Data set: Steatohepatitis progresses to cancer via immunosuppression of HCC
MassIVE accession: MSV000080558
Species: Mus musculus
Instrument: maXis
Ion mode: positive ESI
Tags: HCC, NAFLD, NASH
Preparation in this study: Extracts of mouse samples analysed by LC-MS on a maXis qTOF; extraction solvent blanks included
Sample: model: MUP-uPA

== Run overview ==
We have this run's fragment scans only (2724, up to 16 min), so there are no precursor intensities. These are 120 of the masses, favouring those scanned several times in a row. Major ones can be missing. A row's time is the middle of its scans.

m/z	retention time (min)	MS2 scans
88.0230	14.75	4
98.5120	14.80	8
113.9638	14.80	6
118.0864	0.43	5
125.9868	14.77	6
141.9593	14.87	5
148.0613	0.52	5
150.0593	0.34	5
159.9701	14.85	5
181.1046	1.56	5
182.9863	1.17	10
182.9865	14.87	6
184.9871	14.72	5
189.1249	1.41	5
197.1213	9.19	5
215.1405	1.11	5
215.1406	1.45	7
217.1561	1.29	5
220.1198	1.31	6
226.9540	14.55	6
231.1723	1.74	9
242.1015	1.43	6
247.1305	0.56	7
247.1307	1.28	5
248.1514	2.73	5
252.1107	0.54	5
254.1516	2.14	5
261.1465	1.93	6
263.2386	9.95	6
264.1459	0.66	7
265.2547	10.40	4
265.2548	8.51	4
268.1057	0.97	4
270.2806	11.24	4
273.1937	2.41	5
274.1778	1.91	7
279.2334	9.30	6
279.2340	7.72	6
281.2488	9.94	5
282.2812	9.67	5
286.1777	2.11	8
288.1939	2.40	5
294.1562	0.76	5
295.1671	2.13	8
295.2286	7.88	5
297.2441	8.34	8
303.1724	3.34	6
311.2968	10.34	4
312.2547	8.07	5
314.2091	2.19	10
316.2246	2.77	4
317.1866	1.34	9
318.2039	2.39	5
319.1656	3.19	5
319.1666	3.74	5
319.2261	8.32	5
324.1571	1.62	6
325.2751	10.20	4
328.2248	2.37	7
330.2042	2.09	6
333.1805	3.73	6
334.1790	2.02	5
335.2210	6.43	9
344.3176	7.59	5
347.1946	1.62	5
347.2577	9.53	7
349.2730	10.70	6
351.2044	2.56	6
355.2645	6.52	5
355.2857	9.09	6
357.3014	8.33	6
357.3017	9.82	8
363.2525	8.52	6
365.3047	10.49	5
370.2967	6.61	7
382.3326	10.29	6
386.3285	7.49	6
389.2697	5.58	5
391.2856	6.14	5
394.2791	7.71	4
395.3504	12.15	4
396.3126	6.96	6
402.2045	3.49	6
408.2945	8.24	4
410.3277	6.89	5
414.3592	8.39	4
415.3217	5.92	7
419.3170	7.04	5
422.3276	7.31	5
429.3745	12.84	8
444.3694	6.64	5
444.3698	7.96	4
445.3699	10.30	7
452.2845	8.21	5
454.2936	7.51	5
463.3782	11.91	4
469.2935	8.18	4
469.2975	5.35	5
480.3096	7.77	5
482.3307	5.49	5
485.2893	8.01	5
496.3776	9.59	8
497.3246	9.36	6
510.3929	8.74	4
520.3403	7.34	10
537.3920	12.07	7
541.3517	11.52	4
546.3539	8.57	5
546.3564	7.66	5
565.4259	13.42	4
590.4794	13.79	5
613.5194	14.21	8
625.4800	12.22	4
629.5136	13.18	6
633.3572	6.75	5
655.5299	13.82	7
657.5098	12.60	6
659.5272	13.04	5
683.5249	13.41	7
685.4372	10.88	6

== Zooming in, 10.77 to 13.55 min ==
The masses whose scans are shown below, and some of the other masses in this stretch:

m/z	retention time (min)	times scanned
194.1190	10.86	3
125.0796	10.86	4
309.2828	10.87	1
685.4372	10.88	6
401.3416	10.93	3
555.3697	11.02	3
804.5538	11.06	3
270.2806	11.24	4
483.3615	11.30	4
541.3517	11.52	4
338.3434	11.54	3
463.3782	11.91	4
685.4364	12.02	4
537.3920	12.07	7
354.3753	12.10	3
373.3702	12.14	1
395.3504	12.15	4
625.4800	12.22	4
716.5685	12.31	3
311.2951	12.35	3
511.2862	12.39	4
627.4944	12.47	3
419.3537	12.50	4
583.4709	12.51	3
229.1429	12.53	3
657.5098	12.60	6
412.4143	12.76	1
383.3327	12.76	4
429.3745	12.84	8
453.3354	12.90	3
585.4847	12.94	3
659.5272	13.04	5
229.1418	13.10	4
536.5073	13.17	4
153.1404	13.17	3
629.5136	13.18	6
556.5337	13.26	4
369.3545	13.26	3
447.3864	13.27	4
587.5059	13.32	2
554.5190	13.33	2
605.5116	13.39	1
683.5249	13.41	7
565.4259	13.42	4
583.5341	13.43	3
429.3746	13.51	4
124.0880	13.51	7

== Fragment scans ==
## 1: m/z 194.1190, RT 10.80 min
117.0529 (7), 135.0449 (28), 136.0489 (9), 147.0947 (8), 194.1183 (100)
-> Ion formula probably C11H16NO2+. (p = 0.84).
Peaks: 194.1183 precursor; 135.0449 C8H7O2+

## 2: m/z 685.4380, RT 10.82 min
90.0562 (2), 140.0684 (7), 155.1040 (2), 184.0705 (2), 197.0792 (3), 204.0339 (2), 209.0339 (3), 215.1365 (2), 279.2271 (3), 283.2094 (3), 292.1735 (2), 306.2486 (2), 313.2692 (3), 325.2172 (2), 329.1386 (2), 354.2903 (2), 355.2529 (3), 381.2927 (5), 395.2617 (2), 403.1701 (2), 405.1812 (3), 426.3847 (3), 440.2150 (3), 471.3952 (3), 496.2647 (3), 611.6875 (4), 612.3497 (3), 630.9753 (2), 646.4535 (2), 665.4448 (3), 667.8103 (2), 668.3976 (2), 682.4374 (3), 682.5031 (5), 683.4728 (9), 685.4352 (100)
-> Ion formula probably C42H63NaO4P+. This ion alone may not settle the call.

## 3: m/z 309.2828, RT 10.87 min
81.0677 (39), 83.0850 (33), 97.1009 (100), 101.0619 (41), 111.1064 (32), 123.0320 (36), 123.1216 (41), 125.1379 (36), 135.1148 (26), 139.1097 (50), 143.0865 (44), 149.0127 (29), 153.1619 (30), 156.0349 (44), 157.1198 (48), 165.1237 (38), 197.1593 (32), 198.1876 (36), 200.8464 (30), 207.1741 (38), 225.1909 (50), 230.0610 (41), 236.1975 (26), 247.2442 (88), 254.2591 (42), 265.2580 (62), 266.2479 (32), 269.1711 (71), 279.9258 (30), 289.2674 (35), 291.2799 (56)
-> Ion formula probably C20H37O2+. Much of the strong signal is not assigned to this ion.

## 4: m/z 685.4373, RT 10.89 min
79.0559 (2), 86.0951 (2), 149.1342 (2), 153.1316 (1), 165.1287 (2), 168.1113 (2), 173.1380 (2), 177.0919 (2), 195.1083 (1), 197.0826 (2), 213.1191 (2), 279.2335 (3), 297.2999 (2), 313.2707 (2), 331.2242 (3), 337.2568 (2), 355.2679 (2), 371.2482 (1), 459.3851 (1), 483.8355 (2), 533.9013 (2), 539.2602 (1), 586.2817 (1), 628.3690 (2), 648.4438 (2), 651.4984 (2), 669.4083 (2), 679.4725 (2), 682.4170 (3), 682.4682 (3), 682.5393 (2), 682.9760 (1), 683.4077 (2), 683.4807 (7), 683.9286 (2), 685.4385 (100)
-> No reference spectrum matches. Formula: undetermined. Low-mass fragments fit 149.1342 C11H17+, 86.0951 C5H12N+, 79.0559 C6H7+.

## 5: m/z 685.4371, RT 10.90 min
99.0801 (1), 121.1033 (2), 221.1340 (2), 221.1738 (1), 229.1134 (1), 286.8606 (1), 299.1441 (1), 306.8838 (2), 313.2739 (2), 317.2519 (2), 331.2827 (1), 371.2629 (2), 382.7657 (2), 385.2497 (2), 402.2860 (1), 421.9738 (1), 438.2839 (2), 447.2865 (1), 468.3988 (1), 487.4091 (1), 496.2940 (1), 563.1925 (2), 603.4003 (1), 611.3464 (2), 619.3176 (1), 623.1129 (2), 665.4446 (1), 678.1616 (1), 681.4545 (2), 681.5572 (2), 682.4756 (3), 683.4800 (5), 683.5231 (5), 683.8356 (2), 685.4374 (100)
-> Ion formula probably C42H63NaO4P+. This ion alone may not settle the call.

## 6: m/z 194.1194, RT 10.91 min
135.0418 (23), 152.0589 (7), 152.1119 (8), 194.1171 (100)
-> The ion is C11H16NO2+. A better scan would help confirm this.

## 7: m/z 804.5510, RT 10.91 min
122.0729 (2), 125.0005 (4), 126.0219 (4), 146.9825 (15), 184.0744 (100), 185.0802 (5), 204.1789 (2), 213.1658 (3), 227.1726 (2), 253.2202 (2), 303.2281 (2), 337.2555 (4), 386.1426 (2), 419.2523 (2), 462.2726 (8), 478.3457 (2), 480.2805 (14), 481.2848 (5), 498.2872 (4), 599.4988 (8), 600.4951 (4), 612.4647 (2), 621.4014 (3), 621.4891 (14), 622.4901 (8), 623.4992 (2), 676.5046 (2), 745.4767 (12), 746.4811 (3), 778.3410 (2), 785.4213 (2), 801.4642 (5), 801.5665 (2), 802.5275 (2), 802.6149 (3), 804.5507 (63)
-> Likely the lipid PC 38:7 (C46H78NO8P, [M+H]+). (p = 0.90).
Peaks: 804.5507 precursor; 745.4767 C43H70O8P+; 462.2726 C26H41NO4P+; 125.0005 C2H6O4P+

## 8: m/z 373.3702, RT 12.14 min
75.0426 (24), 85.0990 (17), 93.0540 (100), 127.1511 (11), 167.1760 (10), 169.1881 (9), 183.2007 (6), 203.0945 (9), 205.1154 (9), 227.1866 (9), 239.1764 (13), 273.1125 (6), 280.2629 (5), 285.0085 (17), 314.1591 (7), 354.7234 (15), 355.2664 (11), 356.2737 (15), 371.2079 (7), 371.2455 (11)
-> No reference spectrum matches. Formula: undetermined. Low-mass fragments fit 93.0540 C3H9O3+, 75.0426 C3H7O2+.

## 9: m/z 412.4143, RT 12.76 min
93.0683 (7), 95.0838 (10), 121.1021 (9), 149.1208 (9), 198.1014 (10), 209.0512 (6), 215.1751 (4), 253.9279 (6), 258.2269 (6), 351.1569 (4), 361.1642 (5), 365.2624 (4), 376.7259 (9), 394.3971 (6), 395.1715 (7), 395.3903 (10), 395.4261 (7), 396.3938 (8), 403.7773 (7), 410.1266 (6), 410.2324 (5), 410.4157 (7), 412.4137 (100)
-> Ion formula probably C26H54NO2+. A better scan would help confirm this.

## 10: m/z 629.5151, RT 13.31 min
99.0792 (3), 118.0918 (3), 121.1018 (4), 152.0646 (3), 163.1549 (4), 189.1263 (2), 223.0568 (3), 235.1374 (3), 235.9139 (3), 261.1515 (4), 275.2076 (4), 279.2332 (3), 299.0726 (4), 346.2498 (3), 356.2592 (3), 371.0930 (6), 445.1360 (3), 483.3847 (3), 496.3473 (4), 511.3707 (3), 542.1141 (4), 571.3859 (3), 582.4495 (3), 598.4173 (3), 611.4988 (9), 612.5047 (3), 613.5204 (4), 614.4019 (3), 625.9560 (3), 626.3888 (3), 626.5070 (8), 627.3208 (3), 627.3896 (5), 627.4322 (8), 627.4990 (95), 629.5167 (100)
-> The ion is C38H70NaO5+. This ion alone may not settle the call.

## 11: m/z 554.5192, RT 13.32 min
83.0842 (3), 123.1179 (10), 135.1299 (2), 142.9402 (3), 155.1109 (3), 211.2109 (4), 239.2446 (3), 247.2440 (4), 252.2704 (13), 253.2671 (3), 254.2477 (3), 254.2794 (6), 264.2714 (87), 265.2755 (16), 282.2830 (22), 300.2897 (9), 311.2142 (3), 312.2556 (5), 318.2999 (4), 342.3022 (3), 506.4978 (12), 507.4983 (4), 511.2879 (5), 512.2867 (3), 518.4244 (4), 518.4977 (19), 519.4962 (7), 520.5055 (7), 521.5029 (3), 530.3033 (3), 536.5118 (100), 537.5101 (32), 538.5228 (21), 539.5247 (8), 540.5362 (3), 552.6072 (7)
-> The ion is C34H68NO4+. (p = 1.00). Class: Organooxygen compounds.
Peaks: 518.4977 C34H64NO2+; 506.4978 C33H64NO2+; 312.2556 C18H34NO3+; 300.2897 C18H38NO2+; 282.2830 C18H36NO+; 264.2714 C18H34N+; 252.2704 C17H34N+; 123.1179 C9H15+

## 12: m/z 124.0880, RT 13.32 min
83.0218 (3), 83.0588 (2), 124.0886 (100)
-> The ion is C6H10N3+. A better scan would help confirm this.

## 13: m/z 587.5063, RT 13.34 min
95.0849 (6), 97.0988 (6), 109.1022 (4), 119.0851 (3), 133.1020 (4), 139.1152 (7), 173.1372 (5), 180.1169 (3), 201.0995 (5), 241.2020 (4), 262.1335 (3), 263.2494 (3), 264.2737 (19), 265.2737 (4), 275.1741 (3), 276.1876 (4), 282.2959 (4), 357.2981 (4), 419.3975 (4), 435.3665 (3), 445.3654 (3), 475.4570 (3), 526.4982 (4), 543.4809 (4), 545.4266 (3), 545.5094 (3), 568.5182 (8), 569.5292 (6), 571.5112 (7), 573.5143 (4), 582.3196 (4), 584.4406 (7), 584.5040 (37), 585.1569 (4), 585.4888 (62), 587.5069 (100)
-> Ion formula probably C38H67O4+. A better scan would help confirm this.

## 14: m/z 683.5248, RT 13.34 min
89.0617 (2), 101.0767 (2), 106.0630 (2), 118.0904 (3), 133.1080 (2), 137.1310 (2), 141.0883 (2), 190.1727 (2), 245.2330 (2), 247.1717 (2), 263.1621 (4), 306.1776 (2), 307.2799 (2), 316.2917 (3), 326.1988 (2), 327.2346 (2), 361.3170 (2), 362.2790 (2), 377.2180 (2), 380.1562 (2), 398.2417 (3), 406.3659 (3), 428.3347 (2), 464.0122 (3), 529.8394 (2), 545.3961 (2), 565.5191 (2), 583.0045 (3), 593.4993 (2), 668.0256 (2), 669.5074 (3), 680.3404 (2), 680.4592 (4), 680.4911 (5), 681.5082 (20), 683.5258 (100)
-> Ion formula probably C41H72NaO6+. This ion alone may not settle the call.

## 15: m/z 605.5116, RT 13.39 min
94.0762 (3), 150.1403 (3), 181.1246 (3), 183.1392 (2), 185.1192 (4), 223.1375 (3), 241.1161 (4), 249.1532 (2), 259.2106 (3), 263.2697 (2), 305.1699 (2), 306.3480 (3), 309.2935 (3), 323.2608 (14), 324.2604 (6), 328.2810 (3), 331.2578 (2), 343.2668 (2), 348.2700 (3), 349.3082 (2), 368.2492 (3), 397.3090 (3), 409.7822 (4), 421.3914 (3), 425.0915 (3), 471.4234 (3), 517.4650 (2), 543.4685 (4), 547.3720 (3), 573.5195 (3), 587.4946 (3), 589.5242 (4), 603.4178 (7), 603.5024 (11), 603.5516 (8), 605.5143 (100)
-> Ion formula probably C38H69O5+. A better scan would help confirm this.

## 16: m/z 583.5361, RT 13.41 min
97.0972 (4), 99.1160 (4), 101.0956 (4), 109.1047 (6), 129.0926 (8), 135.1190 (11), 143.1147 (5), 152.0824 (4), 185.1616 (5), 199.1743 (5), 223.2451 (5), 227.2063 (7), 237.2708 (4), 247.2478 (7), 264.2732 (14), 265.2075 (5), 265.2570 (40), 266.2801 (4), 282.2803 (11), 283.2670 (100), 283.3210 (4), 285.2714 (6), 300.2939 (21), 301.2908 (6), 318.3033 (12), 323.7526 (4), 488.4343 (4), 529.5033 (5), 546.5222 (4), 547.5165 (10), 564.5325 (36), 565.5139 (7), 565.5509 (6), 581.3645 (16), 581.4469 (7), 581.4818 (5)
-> Ion formula probably C36H71O5+. A better scan would help confirm this.

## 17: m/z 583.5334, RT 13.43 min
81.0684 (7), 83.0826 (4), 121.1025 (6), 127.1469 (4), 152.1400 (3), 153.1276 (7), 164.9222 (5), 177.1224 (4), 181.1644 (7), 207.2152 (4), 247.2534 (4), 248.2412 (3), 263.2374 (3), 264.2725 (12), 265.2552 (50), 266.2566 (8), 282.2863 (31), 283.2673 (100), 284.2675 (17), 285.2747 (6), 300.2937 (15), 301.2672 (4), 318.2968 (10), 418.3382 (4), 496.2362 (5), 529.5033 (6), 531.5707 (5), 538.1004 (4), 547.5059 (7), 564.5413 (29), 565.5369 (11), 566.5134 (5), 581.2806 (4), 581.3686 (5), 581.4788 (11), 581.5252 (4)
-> Ion formula probably C36H71O5+. (p = 0.75).
Peaks: 547.5059 C36H67O3+; 529.5033 C36H65O2+; 283.2673 C18H35O2+; 265.2552 C18H33O+; 153.1276 C10H17O+; 121.1025 C9H13+; 81.0684 C6H9+

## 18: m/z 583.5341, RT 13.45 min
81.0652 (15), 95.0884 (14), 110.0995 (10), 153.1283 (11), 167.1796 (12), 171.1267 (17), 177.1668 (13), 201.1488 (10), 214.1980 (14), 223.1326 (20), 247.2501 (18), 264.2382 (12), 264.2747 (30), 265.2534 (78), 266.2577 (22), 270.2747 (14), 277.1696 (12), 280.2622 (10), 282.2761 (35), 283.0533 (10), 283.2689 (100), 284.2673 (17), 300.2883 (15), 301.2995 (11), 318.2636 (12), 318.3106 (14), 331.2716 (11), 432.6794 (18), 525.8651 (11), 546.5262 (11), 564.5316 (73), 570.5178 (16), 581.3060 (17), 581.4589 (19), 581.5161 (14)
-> Ion formula probably C36H71O5+. A better scan would help confirm this. Much of the strong signal is not assigned to this ion.

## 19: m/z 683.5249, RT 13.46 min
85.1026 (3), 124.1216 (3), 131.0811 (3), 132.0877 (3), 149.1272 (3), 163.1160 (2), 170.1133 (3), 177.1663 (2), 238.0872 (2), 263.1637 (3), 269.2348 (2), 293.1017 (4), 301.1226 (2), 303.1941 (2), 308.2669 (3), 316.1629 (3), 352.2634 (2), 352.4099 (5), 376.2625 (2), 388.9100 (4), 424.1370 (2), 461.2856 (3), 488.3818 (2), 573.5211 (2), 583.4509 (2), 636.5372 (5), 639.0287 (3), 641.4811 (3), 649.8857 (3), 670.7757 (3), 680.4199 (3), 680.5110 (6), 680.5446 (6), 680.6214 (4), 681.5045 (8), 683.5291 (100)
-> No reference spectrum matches. Formula: undetermined. Neutral losses: C3H6 to 641.4811. Low-mass fragments fit 149.1272 C6H17N2O2+, 85.1026 C6H13+.

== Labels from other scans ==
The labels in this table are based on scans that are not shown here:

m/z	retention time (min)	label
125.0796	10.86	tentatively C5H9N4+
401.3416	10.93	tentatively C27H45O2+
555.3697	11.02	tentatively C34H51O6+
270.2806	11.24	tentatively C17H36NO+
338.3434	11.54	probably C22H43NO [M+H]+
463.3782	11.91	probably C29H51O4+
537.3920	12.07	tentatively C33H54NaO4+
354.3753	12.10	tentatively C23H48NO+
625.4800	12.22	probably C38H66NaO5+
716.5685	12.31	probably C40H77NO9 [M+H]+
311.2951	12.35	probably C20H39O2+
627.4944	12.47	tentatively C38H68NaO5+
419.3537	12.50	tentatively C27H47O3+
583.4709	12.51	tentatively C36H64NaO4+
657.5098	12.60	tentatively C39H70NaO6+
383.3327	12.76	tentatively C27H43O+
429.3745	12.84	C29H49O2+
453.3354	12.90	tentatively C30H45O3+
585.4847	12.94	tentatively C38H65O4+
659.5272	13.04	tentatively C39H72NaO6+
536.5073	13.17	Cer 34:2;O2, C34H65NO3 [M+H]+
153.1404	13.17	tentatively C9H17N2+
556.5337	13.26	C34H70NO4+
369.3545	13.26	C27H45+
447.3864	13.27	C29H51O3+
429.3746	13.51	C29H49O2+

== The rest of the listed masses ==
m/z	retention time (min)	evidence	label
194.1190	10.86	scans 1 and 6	tentatively C11H16NO2+
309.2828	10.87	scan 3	tentatively C20H37O2+ (the spectrum may be mixed)
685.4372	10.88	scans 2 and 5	tentatively C42H63NaO4P+
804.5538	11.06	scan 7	likely PC 38:7, C46H78NO8P [M+H]+
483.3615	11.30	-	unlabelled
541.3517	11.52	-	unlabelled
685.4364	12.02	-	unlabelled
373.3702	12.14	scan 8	unlabelled
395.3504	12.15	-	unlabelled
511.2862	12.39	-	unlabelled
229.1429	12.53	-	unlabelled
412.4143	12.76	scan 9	tentatively C26H54NO2+
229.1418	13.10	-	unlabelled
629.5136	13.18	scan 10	probably C38H70NaO5+
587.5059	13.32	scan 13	tentatively C38H67O4+
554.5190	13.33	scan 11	C34H68NO4+
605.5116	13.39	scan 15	tentatively C38H69O5+
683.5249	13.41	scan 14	tentatively C41H72NaO6+
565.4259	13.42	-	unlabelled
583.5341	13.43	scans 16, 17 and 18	tentatively C36H71O5+
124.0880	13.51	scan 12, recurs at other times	probably C6H10N3+ (perhaps background, or a peak's tail)